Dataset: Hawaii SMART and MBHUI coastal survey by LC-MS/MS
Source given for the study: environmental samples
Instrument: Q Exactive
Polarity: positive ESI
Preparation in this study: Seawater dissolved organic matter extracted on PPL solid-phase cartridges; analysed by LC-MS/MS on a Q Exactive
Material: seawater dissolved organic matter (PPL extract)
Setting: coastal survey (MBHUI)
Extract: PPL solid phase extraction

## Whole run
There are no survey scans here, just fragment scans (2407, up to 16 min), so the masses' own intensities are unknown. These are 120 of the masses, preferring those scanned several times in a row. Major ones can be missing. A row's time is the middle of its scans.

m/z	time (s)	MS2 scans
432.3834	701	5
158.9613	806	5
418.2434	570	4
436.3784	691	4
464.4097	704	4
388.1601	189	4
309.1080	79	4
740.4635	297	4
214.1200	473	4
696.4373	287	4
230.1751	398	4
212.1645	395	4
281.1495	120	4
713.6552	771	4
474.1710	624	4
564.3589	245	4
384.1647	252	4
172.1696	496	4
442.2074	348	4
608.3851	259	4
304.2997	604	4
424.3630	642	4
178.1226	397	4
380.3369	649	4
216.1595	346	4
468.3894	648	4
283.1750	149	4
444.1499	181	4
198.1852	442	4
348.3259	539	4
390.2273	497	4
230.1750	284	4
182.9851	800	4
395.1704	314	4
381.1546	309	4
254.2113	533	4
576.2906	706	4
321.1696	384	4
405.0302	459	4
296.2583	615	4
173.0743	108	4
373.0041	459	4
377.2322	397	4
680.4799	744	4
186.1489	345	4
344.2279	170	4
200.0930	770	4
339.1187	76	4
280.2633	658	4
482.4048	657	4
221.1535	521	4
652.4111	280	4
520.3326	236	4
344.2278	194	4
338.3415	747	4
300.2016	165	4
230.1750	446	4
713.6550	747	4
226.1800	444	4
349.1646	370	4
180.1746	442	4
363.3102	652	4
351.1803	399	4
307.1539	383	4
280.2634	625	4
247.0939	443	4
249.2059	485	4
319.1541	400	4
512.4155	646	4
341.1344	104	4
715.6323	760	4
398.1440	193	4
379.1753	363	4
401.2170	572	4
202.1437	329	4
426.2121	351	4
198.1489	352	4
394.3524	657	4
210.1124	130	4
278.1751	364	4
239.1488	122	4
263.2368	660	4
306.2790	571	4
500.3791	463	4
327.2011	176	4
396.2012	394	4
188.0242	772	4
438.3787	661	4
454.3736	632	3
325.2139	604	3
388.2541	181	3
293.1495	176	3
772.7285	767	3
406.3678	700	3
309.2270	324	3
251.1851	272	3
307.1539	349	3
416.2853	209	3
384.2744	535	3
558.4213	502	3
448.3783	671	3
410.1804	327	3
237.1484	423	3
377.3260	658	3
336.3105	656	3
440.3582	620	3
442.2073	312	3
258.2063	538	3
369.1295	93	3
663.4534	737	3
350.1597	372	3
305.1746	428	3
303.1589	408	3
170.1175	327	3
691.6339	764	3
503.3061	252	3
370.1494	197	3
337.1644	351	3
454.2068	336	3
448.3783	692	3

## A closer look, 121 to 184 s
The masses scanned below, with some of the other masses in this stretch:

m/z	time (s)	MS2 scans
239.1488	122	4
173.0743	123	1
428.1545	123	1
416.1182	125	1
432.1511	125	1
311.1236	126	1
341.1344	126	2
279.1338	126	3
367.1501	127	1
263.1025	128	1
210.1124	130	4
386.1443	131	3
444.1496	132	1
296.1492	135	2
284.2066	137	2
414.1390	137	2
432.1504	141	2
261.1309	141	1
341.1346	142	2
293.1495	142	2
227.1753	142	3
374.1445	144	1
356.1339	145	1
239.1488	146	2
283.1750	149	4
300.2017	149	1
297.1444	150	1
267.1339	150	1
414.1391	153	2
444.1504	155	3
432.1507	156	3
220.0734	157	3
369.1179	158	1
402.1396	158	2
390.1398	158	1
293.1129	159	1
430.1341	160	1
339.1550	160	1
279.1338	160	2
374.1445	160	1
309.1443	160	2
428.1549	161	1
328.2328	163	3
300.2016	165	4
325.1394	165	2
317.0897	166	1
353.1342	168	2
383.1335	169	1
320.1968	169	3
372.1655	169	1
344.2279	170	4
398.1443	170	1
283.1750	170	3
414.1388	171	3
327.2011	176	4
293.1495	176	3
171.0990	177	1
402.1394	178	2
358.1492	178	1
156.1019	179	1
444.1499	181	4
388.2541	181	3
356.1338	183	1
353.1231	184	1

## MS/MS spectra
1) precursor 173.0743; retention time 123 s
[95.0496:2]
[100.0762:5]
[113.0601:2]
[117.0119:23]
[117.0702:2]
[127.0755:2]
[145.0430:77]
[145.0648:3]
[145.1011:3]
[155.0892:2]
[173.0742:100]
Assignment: Ion C7H13N2OS+, likely [M+H]+ of C7H12N2OS; structure open. Confidence 0.93.
Peak formulas, by exact mass:
100.0762 C5H10NO+ (loss of C2H3NS)
117.0119 C3H5N2OS+ (loss of C4H8)
145.0430 C5H9N2OS+ (loss of C2H4)
173.0742 precursor

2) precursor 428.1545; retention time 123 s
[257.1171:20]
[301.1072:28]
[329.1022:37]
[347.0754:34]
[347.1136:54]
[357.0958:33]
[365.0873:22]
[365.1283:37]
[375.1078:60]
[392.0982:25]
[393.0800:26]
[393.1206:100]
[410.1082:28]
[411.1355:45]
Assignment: Ion C19H26NO10+, likely [M+NH4]+ of C19H22O10; structure open.

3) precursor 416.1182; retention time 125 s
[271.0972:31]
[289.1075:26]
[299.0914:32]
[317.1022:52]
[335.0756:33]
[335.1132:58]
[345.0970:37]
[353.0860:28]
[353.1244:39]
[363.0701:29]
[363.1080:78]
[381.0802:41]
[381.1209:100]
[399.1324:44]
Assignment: Ion C17H22NO11+, likely [M+NH4]+ of C17H18O11; structure open.

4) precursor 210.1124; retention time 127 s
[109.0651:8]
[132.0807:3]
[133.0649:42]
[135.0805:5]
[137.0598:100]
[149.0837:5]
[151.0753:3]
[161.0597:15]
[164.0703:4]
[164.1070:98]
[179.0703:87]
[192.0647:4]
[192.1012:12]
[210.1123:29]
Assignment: Ion C11H16NO3+, likely [M+H]+ of C11H15NO3; structure open. Confidence 0.99. Likely class: Carboxylic acids and derivatives.
Peak formulas, by exact mass:
109.0651 C7H9O+ (loss of C4H7NO2)
133.0649 C9H9O+ (loss of C2H7NO2)
135.0805 C9H11O+ (loss of C2H5NO2)
137.0598 C8H9O2+ (loss of C3H7NO)
161.0597 C10H9O2+
164.0703 C9H10NO2+ (loss of C2H6O)
164.1070 C10H14NO+ (loss of CH2O2)
179.0703 C10H11O3+ (loss of CH5N)
210.1123 precursor
Chance of each structure for C11H15NO3 [M+H]+:
N,O-Dimethyltyrosine, CNC(Cc1ccc(OC)cc1)C(=O)O: 26%
none of these: 74%

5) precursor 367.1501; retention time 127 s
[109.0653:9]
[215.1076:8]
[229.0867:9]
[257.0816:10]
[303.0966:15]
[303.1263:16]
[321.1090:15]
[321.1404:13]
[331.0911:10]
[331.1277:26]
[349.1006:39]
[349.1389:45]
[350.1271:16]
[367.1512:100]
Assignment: Best ion formula, uncertain: C17H23N2O7+. The call may need more than this one scan.

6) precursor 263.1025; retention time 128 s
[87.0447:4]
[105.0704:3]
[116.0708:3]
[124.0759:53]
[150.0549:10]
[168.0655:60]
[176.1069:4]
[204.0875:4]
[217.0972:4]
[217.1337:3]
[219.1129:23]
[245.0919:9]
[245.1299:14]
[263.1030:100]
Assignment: The ion is C13H15N2O4+. Confidence 0.94.
Peak formulas, by exact mass:
87.0447 C4H7O2+ (loss of C9H8N2O2)
105.0704 C8H9+ (loss of C5H6N2O4)
116.0708 C5H10NO2+ (loss of C8H5NO2)
124.0759 C7H10NO+ (loss of C6H5NO3)
150.0549 C8H8NO2+ (loss of C5H7NO2)
168.0655 C8H10NO3+ (loss of C5H5NO)
176.1069 C11H14NO+ (loss of C2HNO3)
217.0972 C12H13N2O2+ (loss of CH2O2)
219.1129 C12H15N2O2+ (loss of CO2)
245.0919 C13H13N2O3+ (loss of H2O)
263.1030 precursor

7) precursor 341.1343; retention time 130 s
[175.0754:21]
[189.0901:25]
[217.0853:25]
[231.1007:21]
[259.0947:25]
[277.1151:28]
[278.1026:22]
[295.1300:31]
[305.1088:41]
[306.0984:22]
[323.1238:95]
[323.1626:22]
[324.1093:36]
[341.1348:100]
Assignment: The ion is C15H21N2O7+. Confidence 0.95.
Peak formulas, by exact mass:
175.0754 C11H11O2+ (loss of C4H10N2O5)
278.1026 C14H16NO5+ (loss of CH5NO2)
295.1300 C14H19N2O5+ (loss of CH2O2)
306.0984 C15H16NO6+ (loss of H2O + NH3)
323.1238 C15H19N2O6+ (loss of H2O)
324.1093 C15H18NO7+ (loss of NH3)
341.1348 precursor

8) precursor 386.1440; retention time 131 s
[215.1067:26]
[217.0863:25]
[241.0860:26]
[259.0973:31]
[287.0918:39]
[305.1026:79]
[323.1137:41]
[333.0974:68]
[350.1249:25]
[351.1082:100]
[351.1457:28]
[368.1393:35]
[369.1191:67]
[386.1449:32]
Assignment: The ion is C17H24NO9+. Confidence 1.00.
Peak formulas, by exact mass:
215.1067 C14H15O2+ (loss of C3H9NO7)
217.0863 C13H13O3+ (loss of C4H11NO6)
241.0860 C15H13O3+
259.0973 C15H15O4+
287.0918 C16H15O5+
305.1026 C16H17O6+
323.1137 C16H19O7+ (loss of CH5NO2)
333.0974 C17H17O7+ (loss of 2 H2O + NH3)
350.1249 C17H20NO7+ (loss of 2 H2O)
351.1082 C17H19O8+ (loss of H2O + NH3)
369.1191 C17H21O9+ (loss of NH3)
386.1449 precursor

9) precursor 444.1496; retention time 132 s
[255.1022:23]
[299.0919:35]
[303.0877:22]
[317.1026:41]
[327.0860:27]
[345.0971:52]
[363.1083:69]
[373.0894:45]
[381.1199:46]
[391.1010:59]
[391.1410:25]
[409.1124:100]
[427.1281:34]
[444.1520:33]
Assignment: Ion C19H26NO11+, likely [M+NH4]+ of C19H22O11; structure open. Confidence 0.96.
Peak formulas, by exact mass:
255.1022 C16H15O3+
299.0919 C17H15O5+
303.0877 C16H15O6+
317.1026 C17H17O6+
345.0971 C18H17O7+
363.1083 C18H19O8+
381.1199 C18H21O9+ (loss of CH5NO2)
444.1520 precursor

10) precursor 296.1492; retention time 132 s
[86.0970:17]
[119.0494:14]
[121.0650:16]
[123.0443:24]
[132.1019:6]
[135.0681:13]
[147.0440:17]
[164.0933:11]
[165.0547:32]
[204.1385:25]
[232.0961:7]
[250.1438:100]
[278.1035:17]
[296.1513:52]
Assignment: Ion C15H22NO5+, likely [M+H]+ of C15H21NO5; structure open. Confidence 1.00. Likely class: Carboxylic acids and derivatives.
Peak formulas, by exact mass:
86.0970 C5H12N+
119.0494 C8H7O+ (loss of C7H15NO4)
121.0650 C8H9O+ (loss of C7H13NO4)
123.0443 C7H7O2+ (loss of C8H15NO3)
132.1019 C6H14NO2+ (loss of C9H8O3)
135.0681 C8H9NO+•
147.0440 C9H7O2+ (loss of C6H15NO3)
165.0547 C9H9O3+ (loss of C6H13NO2)
204.1385 C13H18NO+ (loss of C2H4O4)
250.1438 C14H20NO3+ (loss of CH2O2)
296.1513 precursor
Chance of each structure for C15H21NO5 [M+H]+:
CC(C)CC(NC(Cc1ccc(O)cc1)C(=O)O)C(=O)O: 11%
none of these: 89%

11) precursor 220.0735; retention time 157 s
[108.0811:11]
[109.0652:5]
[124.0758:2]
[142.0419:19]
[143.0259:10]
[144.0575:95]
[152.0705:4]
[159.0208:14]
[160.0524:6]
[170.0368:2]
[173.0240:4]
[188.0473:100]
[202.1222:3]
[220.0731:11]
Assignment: Precursor loses CH4O to 188.0473. Candidate ion formulas, none certain: C8H15NO4P+ 0.68; C9H15ClNO3+ 0.11. The first would be C8H14NO4P as [M+H]+. Under C8H15NO4P+: fragment formulas: 188.0473 C7H11NO3P+, 159.0208 C6H8O3P+, 109.0652 C7H9O+, 108.0811 C7H10N+. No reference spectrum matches.

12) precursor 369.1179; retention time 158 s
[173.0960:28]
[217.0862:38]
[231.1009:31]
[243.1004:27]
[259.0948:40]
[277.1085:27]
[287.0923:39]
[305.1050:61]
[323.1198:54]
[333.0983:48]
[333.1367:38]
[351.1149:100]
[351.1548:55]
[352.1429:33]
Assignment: Precursor loses 2 H2O to 333.0983. No confident formula. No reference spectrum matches.

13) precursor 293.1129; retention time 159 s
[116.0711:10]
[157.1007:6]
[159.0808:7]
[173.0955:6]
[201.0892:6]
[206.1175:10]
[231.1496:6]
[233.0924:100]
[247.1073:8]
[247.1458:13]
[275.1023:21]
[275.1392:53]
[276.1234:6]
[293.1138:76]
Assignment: Best ion formula, uncertain: C14H17N2O5+. Confidence 0.72.
Peak formulas, by exact mass:
116.0711 C5H10NO2+ (loss of C9H7NO3)
157.1007 C12H13+ (loss of C2H4N2O5)
159.0808 C11H11O+ (loss of C3H6N2O4)
206.1175 C12H16NO2+ (loss of C2HNO3)
233.0924 C12H13N2O3+ (loss of C2H4O2)
293.1138 precursor

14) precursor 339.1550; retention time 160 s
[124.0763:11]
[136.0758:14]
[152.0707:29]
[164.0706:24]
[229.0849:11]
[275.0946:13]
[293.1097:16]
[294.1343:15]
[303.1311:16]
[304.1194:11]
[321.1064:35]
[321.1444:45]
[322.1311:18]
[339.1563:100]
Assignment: The ion is C16H23N2O6+.

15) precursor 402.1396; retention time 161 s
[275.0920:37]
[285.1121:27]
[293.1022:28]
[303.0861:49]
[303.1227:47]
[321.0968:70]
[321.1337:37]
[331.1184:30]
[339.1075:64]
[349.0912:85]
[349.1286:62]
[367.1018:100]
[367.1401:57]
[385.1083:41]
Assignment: Ion C17H24NO10+, likely [M+NH4]+ of C17H20O10; structure open.

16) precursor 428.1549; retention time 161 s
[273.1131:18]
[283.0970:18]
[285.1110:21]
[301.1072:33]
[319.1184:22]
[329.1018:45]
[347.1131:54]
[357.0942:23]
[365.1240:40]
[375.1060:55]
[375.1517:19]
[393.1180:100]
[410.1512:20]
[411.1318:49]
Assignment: Ion C19H26NO10+, likely [M+NH4]+ of C19H22O10; structure open.

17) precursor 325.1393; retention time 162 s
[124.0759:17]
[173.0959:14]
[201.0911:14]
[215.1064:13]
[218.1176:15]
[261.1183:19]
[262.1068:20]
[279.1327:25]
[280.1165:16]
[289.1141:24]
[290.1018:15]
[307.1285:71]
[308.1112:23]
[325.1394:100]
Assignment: The ion is C15H21N2O6+.

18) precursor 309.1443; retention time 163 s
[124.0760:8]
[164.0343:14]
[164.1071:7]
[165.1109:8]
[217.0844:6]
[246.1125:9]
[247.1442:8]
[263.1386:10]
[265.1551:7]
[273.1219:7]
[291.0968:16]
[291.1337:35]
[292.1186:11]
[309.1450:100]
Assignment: The ion is C15H21N2O5+. Confidence 0.99.
Peak formulas, by exact mass:
124.0760 C7H10NO+ (loss of C8H11NO4)
164.0343 C8H6NO3+ (loss of C7H15NO2)
164.1071 C10H14NO+ (loss of C5H7NO4)
246.1125 C14H16NO3+ (loss of CH5NO2)
247.1442 C14H19N2O2+ (loss of CH2O3)
265.1551 C14H21N2O3+ (loss of CO2)
292.1186 C15H18NO5+ (loss of NH3)
309.1450 precursor

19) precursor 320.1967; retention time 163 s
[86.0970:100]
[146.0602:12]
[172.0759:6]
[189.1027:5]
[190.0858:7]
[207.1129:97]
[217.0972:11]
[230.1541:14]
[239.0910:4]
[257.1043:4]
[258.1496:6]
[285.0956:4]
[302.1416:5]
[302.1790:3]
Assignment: Candidate ion formulas, none certain: C17H26N3O3+ 0.80. The first would be C17H25N3O3 as [M+H]+. Under C17H26N3O3+: peaks explained: 258.1496 C16H20NO2+, 230.1541 C15H20NO+, 217.0972 C12H13N2O2+, 207.1129 C11H15N2O2+, 190.0858 C11H12NO2+, 189.1027 C11H13N2O+, 172.0759 C11H10NO+, 146.0602 C9H8NO+, 86.0970 C5H12N+. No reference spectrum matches.

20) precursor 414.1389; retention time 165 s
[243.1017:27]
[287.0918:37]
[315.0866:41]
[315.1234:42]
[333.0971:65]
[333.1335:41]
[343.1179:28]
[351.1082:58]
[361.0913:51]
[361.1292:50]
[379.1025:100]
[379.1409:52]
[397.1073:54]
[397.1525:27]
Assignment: Ion C18H24NO10+, likely [M+NH4]+ of C18H20O10; structure open. Confidence 0.89.
Peak formulas, by exact mass:
243.1017 C15H15O3+ (loss of C3H9NO7)
287.0918 C16H15O5+
315.0866 C17H15O6+
333.0971 C17H17O7+
351.1082 C17H19O8+ (loss of CH5NO2)
379.1025 C18H19O9+ (loss of H2O + NH3)

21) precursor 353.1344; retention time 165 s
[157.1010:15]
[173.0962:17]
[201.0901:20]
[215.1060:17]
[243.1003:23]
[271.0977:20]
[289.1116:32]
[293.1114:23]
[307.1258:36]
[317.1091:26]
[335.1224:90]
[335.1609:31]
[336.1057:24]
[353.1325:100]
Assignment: Fragments with one fitting formula: 173.0962 C12H13O+. No confident formula. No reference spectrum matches.

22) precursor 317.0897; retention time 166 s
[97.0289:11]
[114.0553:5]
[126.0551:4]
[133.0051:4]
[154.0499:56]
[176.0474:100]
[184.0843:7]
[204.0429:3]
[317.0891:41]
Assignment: Best ion formula, uncertain: C14H18KN2O4+. This ion alone may not settle the call. Confidence 0.87.
Peak formulas, by exact mass:
97.0289 C5H5O2+
114.0553 C5H8NO2+
126.0551 C6H8NO2+ (loss of C8H10KNO2)
133.0051 C6H6KO+ (loss of C8H12N2O3)
154.0499 C7H8NO3+ (loss of C7H10KNO)
176.0474 C8H11KNO+ (loss of C6H7NO3)
317.0891 precursor

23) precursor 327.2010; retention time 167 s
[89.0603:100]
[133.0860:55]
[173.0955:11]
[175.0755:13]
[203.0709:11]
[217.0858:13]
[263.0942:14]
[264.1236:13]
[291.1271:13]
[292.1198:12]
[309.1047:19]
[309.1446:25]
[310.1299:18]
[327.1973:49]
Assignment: Tentatively heptaethylene glycol, OCCOCCOCCOCCOCCOCCOCCO or a related isomer (C14H30O8, [M+H]+). Confidence 0.67.
Peak formulas, by exact mass:
89.0603 C4H9O2+
133.0860 C6H13O3+ (loss of C8H18O5)
175.0755 C11H11O2+
Chance of each structure for C14H30O8 [M+H]+:
heptaethylene glycol, OCCOCCOCCOCCOCCOCCOCCO: 13%
none of these: 87%

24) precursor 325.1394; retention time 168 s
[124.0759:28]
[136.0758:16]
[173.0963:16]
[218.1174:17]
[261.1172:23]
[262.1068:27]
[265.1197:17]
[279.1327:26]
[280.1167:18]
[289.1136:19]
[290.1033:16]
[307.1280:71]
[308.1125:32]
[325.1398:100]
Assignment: The ion is C15H21N2O6+. Confidence 0.99.
Peak formulas, by exact mass:
124.0759 C7H10NO+
136.0758 C8H10NO+ (loss of C7H11NO5)
173.0963 C12H13O+ (loss of C3H8N2O5)
218.1174 C13H16NO2+ (loss of C2H5NO4)
265.1197 C13H17N2O4+ (loss of C2H4O2)
290.1033 C15H16NO5+ (loss of H2O + NH3)
325.1398 precursor

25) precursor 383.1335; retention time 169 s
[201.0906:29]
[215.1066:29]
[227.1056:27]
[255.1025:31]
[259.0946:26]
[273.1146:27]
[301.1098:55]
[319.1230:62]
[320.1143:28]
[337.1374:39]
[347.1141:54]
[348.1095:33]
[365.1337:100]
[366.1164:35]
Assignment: Precursor loses 2 H2O to 347.1141. No confident formula. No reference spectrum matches.

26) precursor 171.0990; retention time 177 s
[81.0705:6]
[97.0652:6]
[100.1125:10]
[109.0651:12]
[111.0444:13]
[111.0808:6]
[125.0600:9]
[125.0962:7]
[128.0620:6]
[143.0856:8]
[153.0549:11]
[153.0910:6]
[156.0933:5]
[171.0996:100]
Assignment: Fragments with one fitting formula: 125.0600 C7H9O2+, 111.0444 C6H7O2+, 97.0652 C6H9O+. No confident formula. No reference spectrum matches.

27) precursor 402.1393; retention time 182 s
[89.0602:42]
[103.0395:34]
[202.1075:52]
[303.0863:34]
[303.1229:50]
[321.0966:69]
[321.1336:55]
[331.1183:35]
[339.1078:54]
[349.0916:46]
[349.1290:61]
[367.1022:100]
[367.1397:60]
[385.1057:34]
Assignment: The ion is C17H24NO10+.

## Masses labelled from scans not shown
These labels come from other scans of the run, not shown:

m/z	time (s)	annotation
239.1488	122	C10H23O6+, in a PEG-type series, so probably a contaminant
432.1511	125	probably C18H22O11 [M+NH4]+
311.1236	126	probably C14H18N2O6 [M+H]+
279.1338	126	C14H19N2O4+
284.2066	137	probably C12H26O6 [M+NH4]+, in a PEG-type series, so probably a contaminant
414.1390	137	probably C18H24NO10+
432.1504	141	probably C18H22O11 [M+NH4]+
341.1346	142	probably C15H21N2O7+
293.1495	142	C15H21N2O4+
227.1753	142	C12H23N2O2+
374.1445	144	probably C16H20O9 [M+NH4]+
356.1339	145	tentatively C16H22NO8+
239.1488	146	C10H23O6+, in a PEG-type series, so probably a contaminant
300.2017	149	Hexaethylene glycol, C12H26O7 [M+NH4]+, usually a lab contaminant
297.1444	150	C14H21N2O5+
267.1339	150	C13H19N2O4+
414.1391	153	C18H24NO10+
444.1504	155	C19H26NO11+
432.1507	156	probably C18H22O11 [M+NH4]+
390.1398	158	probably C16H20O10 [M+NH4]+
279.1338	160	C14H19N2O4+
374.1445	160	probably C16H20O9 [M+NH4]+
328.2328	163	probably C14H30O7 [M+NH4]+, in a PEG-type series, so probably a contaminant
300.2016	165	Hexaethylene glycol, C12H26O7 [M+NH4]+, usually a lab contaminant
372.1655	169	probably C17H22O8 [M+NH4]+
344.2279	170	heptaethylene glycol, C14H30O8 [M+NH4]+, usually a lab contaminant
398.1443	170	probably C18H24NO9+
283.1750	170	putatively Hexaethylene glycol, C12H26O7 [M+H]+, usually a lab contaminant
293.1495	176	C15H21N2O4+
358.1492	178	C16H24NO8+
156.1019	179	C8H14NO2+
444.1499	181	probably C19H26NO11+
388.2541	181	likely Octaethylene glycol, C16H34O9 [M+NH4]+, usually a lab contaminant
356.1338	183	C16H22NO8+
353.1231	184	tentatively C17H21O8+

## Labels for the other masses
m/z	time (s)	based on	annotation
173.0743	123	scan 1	probably C7H12N2OS [M+H]+
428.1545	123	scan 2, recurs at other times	probably C19H22O10 [M+NH4]+ (perhaps background, or a peak's tail)
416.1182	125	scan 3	probably C17H18O11 [M+NH4]+
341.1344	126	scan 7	C15H21N2O7+
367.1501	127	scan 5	tentatively C17H23N2O7+
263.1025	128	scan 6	C13H15N2O4+
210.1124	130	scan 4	probably C11H15NO3 [M+H]+
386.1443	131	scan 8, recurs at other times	C17H24NO9+ (perhaps background, or a peak's tail)
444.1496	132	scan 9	probably C19H22O11 [M+NH4]+
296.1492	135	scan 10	probably C15H21NO5 [M+H]+
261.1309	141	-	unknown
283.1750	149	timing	probably [M+H]+ of the molecule that gives 300.2017 (Hexaethylene glycol), usually a lab contaminant
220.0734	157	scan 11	unknown
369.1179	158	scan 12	unknown
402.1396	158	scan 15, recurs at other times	probably C17H20O10 [M+NH4]+ (perhaps background, or a peak's tail)
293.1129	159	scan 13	tentatively C14H17N2O5+
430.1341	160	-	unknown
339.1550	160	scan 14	probably C16H23N2O6+
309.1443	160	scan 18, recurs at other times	C15H21N2O5+ (perhaps background, or a peak's tail)
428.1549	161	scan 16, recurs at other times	probably C19H22O10 [M+NH4]+ (perhaps background, or a peak's tail)
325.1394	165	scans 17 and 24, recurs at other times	probably C15H21N2O6+ (perhaps background, or a peak's tail)
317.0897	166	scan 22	tentatively C14H18KN2O4+
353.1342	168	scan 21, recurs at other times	unknown (perhaps background, or a peak's tail)
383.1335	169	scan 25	unknown
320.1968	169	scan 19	unknown
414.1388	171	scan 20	probably C18H20O10 [M+NH4]+
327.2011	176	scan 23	tentatively heptaethylene glycol or an isomer, C14H30O8 [M+H]+, usually a lab contaminant
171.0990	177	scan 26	unknown
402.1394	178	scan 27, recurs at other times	probably C17H24NO10+ (perhaps background, or a peak's tail)

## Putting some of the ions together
- At 149 s, 2 masses probably come from one molecule, Hexaethylene glycol (C12H26O7), usually a lab contaminant: 300.2017 [M+NH4]+ and 283.1750 [M+H]+.